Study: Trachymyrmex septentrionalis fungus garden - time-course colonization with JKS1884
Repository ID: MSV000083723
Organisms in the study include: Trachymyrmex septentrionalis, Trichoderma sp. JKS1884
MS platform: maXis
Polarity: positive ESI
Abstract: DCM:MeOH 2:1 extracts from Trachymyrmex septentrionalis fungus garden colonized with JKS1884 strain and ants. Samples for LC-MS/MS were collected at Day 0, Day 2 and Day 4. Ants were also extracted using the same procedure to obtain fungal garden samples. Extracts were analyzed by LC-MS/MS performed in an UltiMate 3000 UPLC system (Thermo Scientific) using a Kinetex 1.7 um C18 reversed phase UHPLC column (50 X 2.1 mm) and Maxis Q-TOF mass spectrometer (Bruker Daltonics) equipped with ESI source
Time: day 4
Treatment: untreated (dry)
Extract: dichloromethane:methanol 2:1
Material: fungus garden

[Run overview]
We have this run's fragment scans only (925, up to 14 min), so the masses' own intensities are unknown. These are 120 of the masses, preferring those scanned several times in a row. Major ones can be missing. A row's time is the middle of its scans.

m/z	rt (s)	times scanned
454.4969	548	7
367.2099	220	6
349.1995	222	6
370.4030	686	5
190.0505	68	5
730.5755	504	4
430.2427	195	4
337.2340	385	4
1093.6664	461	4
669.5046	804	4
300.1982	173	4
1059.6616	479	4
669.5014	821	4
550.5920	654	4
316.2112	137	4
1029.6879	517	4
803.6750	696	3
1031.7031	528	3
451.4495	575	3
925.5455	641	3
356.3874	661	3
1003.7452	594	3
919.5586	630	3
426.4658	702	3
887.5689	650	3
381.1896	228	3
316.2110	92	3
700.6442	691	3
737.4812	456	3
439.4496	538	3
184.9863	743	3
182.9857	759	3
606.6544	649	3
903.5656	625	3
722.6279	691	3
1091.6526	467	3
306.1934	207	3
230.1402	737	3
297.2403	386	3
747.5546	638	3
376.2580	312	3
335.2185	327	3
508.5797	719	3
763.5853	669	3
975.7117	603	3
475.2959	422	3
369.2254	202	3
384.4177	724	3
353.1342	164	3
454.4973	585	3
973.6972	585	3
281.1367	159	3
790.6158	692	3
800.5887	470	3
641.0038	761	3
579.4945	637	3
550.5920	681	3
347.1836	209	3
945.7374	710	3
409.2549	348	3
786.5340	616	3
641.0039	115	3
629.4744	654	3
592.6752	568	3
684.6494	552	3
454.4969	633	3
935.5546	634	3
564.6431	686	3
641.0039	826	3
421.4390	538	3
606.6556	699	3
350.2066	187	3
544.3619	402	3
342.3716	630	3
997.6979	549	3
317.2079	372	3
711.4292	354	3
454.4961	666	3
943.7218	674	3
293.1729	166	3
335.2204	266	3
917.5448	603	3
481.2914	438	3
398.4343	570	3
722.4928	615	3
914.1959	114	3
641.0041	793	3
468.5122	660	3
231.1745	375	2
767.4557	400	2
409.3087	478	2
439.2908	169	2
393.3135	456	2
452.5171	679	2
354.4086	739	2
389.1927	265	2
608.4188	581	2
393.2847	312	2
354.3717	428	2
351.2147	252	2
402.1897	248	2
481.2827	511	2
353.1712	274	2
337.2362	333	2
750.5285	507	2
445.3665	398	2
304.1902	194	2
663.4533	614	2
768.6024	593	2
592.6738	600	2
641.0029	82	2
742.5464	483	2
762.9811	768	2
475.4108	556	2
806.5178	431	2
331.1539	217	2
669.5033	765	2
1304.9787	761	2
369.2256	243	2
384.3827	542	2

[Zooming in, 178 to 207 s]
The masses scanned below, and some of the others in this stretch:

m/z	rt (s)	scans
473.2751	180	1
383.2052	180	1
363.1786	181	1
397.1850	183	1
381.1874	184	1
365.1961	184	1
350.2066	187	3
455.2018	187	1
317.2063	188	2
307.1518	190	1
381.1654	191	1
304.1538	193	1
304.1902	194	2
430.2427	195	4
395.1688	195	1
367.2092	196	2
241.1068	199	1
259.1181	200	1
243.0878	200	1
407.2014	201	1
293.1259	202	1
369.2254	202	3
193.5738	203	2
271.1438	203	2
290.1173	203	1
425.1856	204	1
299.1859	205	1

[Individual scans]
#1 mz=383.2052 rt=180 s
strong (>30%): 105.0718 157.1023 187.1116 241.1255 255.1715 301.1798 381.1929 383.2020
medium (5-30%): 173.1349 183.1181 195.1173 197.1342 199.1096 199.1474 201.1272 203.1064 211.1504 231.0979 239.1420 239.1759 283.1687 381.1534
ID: Low-mass fragments fit 157.1023 C12H13+.

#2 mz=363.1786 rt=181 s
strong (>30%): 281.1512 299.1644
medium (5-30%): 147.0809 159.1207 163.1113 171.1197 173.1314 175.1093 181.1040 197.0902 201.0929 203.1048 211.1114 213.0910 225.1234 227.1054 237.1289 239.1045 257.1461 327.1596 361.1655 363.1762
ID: Ion C20H27O6+, likely [M+H]+ of C20H26O6; structure open.

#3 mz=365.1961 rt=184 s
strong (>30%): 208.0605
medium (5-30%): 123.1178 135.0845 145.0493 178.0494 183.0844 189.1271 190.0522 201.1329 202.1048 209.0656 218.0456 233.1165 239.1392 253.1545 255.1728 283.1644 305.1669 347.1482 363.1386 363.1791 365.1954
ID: Tentative composition C20H29O6+. This scan alone may not settle the call. Some main peaks are unassigned, so the spectrum may be mixed.

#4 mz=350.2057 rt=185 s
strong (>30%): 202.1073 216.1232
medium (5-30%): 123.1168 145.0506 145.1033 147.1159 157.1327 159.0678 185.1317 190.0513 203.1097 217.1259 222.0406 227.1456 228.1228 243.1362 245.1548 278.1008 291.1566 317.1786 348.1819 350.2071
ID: Tentative composition C18H28N3O4+. This scan alone may not settle the call. Estimated probability 0.70.
Assigned peaks:
123.1168 C9H15+
145.0506 C6H9O4+
159.0678 C10H9NO+•
190.0513 C10H8NO3+
202.1073 C9H16NO4+
216.1232 C10H18NO4+
227.1456 C16H19O+
228.1228 C11H18NO4+
243.1362 C11H19N2O4+
245.1548 C16H21O2+
350.2071 C18H28N3O4+ (precursor)

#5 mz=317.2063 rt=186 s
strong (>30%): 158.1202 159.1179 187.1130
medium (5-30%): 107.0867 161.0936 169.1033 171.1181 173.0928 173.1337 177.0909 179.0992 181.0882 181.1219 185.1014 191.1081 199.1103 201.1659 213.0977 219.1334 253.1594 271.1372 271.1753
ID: The ion is C15H29N2O5+. This scan alone may not settle the call.

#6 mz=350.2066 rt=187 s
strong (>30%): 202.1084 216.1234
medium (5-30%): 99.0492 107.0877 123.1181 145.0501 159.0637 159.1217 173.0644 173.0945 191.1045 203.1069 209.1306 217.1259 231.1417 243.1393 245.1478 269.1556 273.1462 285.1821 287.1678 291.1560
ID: Tentative composition C18H28N3O4+. This scan alone may not settle the call. Estimated probability 0.74.
Assigned peaks:
123.1181 C9H15+
145.0501 C6H9O4+
191.1045 C7H15N2O4+
202.1084 C9H16NO4+
203.1069 C13H15O2+
209.1306 C11H17N2O2+
216.1234 C10H18NO4+
243.1393 C16H19O2+
285.1821 C14H25N2O4+
Ranked candidates for C18H27N3O4 [M+H]+:
Ala-Phe-Leu, CC(C)CC(NC(=O)C(Cc1ccccc1)NC(=O)C(C)N)C(=O)O (0.09)
Ala-Phe-Ile, CCC(C)C(NC(=O)C(Cc1ccccc1)NC(=O)C(C)N)C(=O)O (0.05)
not listed (0.86)

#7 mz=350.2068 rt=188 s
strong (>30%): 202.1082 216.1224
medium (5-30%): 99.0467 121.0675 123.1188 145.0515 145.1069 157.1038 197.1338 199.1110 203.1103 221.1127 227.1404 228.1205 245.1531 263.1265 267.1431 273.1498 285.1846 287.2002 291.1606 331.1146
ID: Tentative composition C18H28N3O4+. This scan alone may not settle the call. Estimated probability 0.74.
Assigned peaks:
197.1338 C15H17+
199.1110 C12H13N3+•
202.1082 C9H16NO4+
227.1404 C11H19N2O3+
245.1531 C14H19N3O+•
263.1265 C13H17N3O3+•
273.1498 C17H21O3+
291.1606 C17H23O4+
Ranked candidates for C18H27N3O4 [M+H]+:
Ala-Phe-Leu, CC(C)CC(NC(=O)C(Cc1ccccc1)NC(=O)C(C)N)C(=O)O (0.09)
Ala-Phe-Ile, CCC(C)C(NC(=O)C(Cc1ccccc1)NC(=O)C(C)N)C(=O)O (0.05)
not listed (0.86)

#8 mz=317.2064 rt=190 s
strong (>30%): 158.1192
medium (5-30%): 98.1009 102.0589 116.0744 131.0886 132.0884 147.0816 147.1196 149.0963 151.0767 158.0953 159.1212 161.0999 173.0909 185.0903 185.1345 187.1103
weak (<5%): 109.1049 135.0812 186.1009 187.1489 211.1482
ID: Tentative composition C15H29N2O5+. Estimated probability 0.60.
Assigned peaks:
135.0812 C9H11O+
147.0816 C10H11O+
149.0963 C10H13O+
151.0767 C9H11O2+
158.1192 C8H16NO2+
185.1345 C14H17+
187.1489 C14H19+

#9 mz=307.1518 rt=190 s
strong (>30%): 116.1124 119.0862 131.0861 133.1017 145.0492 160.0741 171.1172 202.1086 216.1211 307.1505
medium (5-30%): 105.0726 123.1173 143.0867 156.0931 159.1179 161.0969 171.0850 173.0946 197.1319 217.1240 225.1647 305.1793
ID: Precursor loses C6H10O4 to 161.0969. Low-mass fragments fit 171.1172 C13H15+, 143.0867 C11H11+, 133.1017 C10H13+, 131.0861 C10H11+, 123.1173 C9H15+, 119.0862 C9H11+.

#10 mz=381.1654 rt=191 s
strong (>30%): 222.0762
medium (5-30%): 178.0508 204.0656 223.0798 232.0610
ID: Ion C18H25N2O7+, likely [M+H]+ of C18H24N2O7; structure open. Estimated probability 0.81. Likely class: Carboxylic acids and derivatives.
Assigned peaks:
178.0508 C9H8NO3+
204.0656 C11H10NO3+
222.0762 C11H12NO4+
232.0610 C12H10NO4+

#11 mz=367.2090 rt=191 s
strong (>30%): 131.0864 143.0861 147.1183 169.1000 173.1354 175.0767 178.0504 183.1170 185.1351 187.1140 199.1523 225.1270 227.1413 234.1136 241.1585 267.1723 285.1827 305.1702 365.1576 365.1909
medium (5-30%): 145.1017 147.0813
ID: Low-mass fragments fit 147.1183 C11H15+, 145.1017 C11H13+, 143.0861 C11H11+, 131.0864 C10H11+.

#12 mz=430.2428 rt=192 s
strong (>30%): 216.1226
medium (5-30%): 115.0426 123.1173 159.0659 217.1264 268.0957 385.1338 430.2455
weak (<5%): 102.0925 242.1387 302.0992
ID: The ion is C21H36NO8+.

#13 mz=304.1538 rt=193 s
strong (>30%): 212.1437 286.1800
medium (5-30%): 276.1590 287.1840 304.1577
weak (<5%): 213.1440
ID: Tentative composition C17H22NO4+. Some main peaks are unassigned, so the spectrum may be mixed.

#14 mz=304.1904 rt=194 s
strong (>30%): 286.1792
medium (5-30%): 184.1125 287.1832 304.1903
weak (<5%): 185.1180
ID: Tentative composition C18H26NO3+. This scan alone may not settle the call.

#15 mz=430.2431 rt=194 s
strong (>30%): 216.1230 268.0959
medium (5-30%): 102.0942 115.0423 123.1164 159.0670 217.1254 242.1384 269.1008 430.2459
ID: Likely COC(=O)CCC(=O)OCCN1C(C)(C)CC(OC(=O)CCC(=O)OC)CC1(C)C (C21H35NO8, [M+H]+). Estimated probability 0.75.
Assigned peaks:
115.0423 C8H5N+•
123.1164 C9H15+
159.0670 C7H11O4+ from *CCOC(=O)CCC(=O)OC
216.1230 C10H18NO4+
242.1384 C12H20NO4+
268.0959 C13H16O6+•
430.2459 C21H36NO8+ (precursor)
Ranked candidates for C21H35NO8 [M+H]+:
COC(=O)CCC(=O)OCCN1C(C)(C)CC(OC(=O)CCC(=O)OC)CC1(C)C (0.75)
not listed (0.25)

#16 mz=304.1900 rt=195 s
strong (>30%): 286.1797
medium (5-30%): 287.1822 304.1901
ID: The ion is C18H26NO3+. Estimated probability 1.00.
Assigned peaks:
286.1797 C18H24NO2+
304.1901 C18H26NO3+ (precursor)

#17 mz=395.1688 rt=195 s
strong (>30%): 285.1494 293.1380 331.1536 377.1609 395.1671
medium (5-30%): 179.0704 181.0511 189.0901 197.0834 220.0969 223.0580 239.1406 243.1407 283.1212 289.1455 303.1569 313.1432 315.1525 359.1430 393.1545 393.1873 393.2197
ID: Precursor loses H2O to 377.1609, CH2O2 + H2O to 331.1536. Tentative formulas, best first: C14H28N4O7P+, score 0.47.

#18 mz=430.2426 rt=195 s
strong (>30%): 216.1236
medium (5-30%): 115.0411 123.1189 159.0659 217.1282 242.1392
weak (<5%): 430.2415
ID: Likely COC(=O)CCC(=O)OCCN1C(C)(C)CC(OC(=O)CCC(=O)OC)CC1(C)C (C21H35NO8, [M+H]+). Estimated probability 0.78. Likely class: Carboxylic acids and derivatives.
Assigned peaks:
159.0659 C7H11O4+ from *CCOC(=O)CCC(=O)OC
216.1236 C10H18NO4+
242.1392 C12H20NO4+
430.2415 C21H36NO8+ (precursor)
Ranked candidates for C21H35NO8 [M+H]+:
COC(=O)CCC(=O)OCCN1C(C)(C)CC(OC(=O)CCC(=O)OC)CC1(C)C (0.78)
not listed (0.22)

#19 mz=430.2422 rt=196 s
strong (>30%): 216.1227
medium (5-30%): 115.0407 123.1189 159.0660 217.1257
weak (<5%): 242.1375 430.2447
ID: Likely COC(=O)CCC(=O)OCCN1C(C)(C)CC(OC(=O)CCC(=O)OC)CC1(C)C (C21H35NO8, [M+H]+). Estimated probability 0.78. Likely class: Carboxylic acids and derivatives.
Assigned peaks:
159.0660 C7H11O4+ from *CCOC(=O)CCC(=O)OC
216.1227 C10H18NO4+
430.2447 C21H36NO8+ (precursor)
Ranked candidates for C21H35NO8 [M+H]+:
COC(=O)CCC(=O)OCCN1C(C)(C)CC(OC(=O)CCC(=O)OC)CC1(C)C (0.78)
not listed (0.22)

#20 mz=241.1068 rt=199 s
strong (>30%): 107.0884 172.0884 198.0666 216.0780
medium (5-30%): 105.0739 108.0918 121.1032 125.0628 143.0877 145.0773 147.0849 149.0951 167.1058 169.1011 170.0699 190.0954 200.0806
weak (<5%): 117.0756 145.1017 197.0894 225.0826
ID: Tentative composition C13H13N4O+. Some main peaks are unassigned, so the spectrum may be mixed.

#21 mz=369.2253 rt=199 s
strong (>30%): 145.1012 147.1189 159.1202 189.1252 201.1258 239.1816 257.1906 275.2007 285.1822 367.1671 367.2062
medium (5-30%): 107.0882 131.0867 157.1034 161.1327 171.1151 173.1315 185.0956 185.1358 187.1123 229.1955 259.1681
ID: Tentative composition C20H33O6+.

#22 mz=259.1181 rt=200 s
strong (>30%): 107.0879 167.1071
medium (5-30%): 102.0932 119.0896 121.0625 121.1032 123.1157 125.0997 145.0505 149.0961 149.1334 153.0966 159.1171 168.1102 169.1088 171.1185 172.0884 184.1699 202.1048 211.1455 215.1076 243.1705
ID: Tentative composition C13H15N4O2+. This ion alone may not settle the call. Some main peaks are unassigned, so the spectrum may be mixed.

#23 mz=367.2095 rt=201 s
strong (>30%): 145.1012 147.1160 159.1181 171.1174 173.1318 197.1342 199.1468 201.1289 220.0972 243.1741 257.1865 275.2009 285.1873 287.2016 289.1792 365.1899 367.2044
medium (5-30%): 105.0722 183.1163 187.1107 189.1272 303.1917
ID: Tentative composition C20H31O6+.

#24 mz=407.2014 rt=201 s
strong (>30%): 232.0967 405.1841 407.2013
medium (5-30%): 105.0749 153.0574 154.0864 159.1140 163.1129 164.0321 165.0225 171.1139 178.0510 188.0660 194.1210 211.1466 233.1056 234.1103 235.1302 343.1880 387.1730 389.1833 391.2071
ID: Precursor loses CH2O2 + H2O to 343.1880. Low-mass fragments fit 163.1129 C11H15O+.

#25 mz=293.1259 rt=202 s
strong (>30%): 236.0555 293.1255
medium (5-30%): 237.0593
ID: Likely Quinolactacin A, CCC(C)C1N=C(O)c2c1n(C)c1ccccc1c2=O (C16H18N2O2, [M+Na]+). Estimated probability 0.83. Likely class: Quinolines and derivatives.
Assigned peaks:
236.0555 C12H9N2NaO2+•
293.1255 C16H18N2NaO2+ (precursor)
Ranked candidates for C16H18N2O2 [M+Na]+:
Quinolactacin A, CCC(C)C1N=C(O)c2c1n(C)c1ccccc1c2=O (0.83)
not listed (0.17)

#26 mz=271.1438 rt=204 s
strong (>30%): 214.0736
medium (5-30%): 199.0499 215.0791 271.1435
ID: Comes out with scan 25, and the two masses fit one molecule, C16H18N2O2, as [M+Na]+ there and [M+H]+ here. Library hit: Quinolactacin A; C16H18N2O2; [M+H]+; CCC(C)C1NC(=O)c2c1n(C)c1ccccc1c2=O. (Quinolines and derivatives).
Assigned peaks:
214.0736 C12H10N2O2+•
271.1435 C16H19N2O2+ (precursor)

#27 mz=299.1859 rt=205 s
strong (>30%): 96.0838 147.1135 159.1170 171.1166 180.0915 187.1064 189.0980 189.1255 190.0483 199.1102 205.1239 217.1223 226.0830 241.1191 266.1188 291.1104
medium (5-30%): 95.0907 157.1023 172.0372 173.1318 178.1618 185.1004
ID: Low-mass fragments fit 157.1023 C12H13+.

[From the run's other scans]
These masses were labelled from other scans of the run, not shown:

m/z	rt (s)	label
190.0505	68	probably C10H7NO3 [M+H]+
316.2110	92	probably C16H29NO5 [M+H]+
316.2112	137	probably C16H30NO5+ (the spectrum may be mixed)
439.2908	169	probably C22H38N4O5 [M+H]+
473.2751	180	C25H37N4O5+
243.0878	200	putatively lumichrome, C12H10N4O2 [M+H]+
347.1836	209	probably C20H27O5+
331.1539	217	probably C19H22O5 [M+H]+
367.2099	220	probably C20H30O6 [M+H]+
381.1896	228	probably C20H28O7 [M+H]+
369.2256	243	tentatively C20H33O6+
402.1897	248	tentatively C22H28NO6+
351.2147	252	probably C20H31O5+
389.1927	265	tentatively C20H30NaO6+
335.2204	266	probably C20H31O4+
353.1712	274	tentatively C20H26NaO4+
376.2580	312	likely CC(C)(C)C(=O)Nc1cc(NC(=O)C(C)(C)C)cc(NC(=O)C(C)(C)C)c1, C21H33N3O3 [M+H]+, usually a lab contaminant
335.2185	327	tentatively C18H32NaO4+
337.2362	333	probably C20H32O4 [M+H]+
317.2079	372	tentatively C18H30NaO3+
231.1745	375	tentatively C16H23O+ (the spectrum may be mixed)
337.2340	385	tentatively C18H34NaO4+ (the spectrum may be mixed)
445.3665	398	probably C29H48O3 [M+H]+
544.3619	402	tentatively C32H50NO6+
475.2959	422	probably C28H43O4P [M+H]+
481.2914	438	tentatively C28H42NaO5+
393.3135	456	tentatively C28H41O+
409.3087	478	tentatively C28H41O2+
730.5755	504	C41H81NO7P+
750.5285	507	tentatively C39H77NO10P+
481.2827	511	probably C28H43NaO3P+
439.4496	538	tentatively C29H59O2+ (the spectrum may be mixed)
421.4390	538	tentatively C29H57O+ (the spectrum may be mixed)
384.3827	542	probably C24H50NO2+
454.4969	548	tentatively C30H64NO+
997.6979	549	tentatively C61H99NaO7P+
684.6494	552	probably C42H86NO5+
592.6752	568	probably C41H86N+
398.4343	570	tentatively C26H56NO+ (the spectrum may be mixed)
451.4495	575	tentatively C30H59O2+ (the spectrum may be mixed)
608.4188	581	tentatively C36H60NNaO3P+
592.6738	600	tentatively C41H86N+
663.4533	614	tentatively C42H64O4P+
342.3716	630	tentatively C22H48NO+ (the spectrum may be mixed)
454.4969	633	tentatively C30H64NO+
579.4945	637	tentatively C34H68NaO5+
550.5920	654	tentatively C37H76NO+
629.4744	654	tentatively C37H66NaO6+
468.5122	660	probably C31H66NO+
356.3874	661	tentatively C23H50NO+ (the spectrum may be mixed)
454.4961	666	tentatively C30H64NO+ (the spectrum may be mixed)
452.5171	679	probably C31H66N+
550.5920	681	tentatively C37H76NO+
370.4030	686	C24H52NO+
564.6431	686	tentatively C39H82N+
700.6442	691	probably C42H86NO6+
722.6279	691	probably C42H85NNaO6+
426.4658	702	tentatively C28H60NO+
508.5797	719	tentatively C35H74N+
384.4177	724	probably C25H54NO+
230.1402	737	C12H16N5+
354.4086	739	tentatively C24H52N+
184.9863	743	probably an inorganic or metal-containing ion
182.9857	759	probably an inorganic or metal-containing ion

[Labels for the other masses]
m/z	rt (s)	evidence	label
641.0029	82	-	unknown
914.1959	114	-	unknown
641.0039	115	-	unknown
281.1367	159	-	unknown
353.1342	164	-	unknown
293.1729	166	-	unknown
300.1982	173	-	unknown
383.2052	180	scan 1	unknown
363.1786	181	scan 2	probably C20H26O6 [M+H]+
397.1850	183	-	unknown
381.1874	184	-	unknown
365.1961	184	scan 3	tentatively C20H29O6+ (the spectrum may be mixed)
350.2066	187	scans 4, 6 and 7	tentatively C18H28N3O4+
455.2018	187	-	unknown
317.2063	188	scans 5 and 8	probably C15H29N2O5+
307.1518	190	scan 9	unknown
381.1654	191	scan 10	probably C18H24N2O7 [M+H]+
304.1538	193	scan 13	tentatively C17H22NO4+ (the spectrum may be mixed)
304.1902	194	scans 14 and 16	tentatively C18H26NO3+
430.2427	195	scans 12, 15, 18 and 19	likely COC(=O)CCC(=O)OCCN1C(C)(C)CC(OC(=O)CCC(=O)OC)CC1(C)C, C21H35NO8 [M+H]+, usually a lab contaminant
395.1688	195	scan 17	unknown
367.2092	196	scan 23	tentatively C20H31O6+
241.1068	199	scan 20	tentatively C13H13N4O+ (the spectrum may be mixed)
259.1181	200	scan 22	tentatively C13H15N4O2+ (the spectrum may be mixed)
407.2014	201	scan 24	unknown
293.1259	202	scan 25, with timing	probably [M+Na]+ of the molecule that gives 271.1438 (putatively Quinolactacin A)
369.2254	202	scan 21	tentatively C20H33O6+
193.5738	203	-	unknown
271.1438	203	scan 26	putatively Quinolactacin A, C16H18N2O2 [M+H]+
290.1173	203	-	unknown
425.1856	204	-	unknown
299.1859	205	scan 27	unknown
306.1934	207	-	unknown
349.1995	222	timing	probably [M+H-H2O]+ of the molecule that gives 367.2099 (C20H30O6)
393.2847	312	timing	probably [M+NH4]+ of the molecule that gives 376.2580 (C21H33N3O3), usually a lab contaminant
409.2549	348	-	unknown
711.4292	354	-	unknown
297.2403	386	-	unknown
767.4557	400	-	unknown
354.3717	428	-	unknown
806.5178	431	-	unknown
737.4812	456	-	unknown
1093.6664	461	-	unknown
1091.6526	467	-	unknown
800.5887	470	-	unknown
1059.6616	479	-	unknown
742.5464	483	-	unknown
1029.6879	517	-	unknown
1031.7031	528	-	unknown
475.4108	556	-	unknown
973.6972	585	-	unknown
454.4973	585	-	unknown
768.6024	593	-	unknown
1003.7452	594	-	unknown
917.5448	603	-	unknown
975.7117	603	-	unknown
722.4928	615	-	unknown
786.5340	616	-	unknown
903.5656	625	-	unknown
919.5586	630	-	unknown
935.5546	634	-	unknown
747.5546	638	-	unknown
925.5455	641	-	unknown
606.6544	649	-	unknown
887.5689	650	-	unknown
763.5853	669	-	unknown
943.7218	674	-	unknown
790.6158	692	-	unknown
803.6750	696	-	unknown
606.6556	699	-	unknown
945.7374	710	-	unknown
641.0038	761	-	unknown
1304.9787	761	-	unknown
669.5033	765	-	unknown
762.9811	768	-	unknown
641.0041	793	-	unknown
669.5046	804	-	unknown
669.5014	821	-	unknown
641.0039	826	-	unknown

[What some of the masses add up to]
- At 203 s, 2 masses probably come from one molecule, putatively Quinolactacin A (C16H18N2O2): 271.1438 [M+H]+ and 293.1259 [M+Na]+.
- At 220 s, 2 masses probably come from one molecule, C20H30O6: 367.2099 [M+H]+ and 349.1995 [M+H-H2O]+.
- At 312 s, 2 masses probably come from one molecule, likely CC(C)(C)C(=O)Nc1cc(NC(=O)C(C)(C)C)cc(NC(=O)C(C)(C)C)c1 (C21H33N3O3), usually a lab contaminant: 376.2580 [M+H]+ and 393.2847 [M+NH4]+.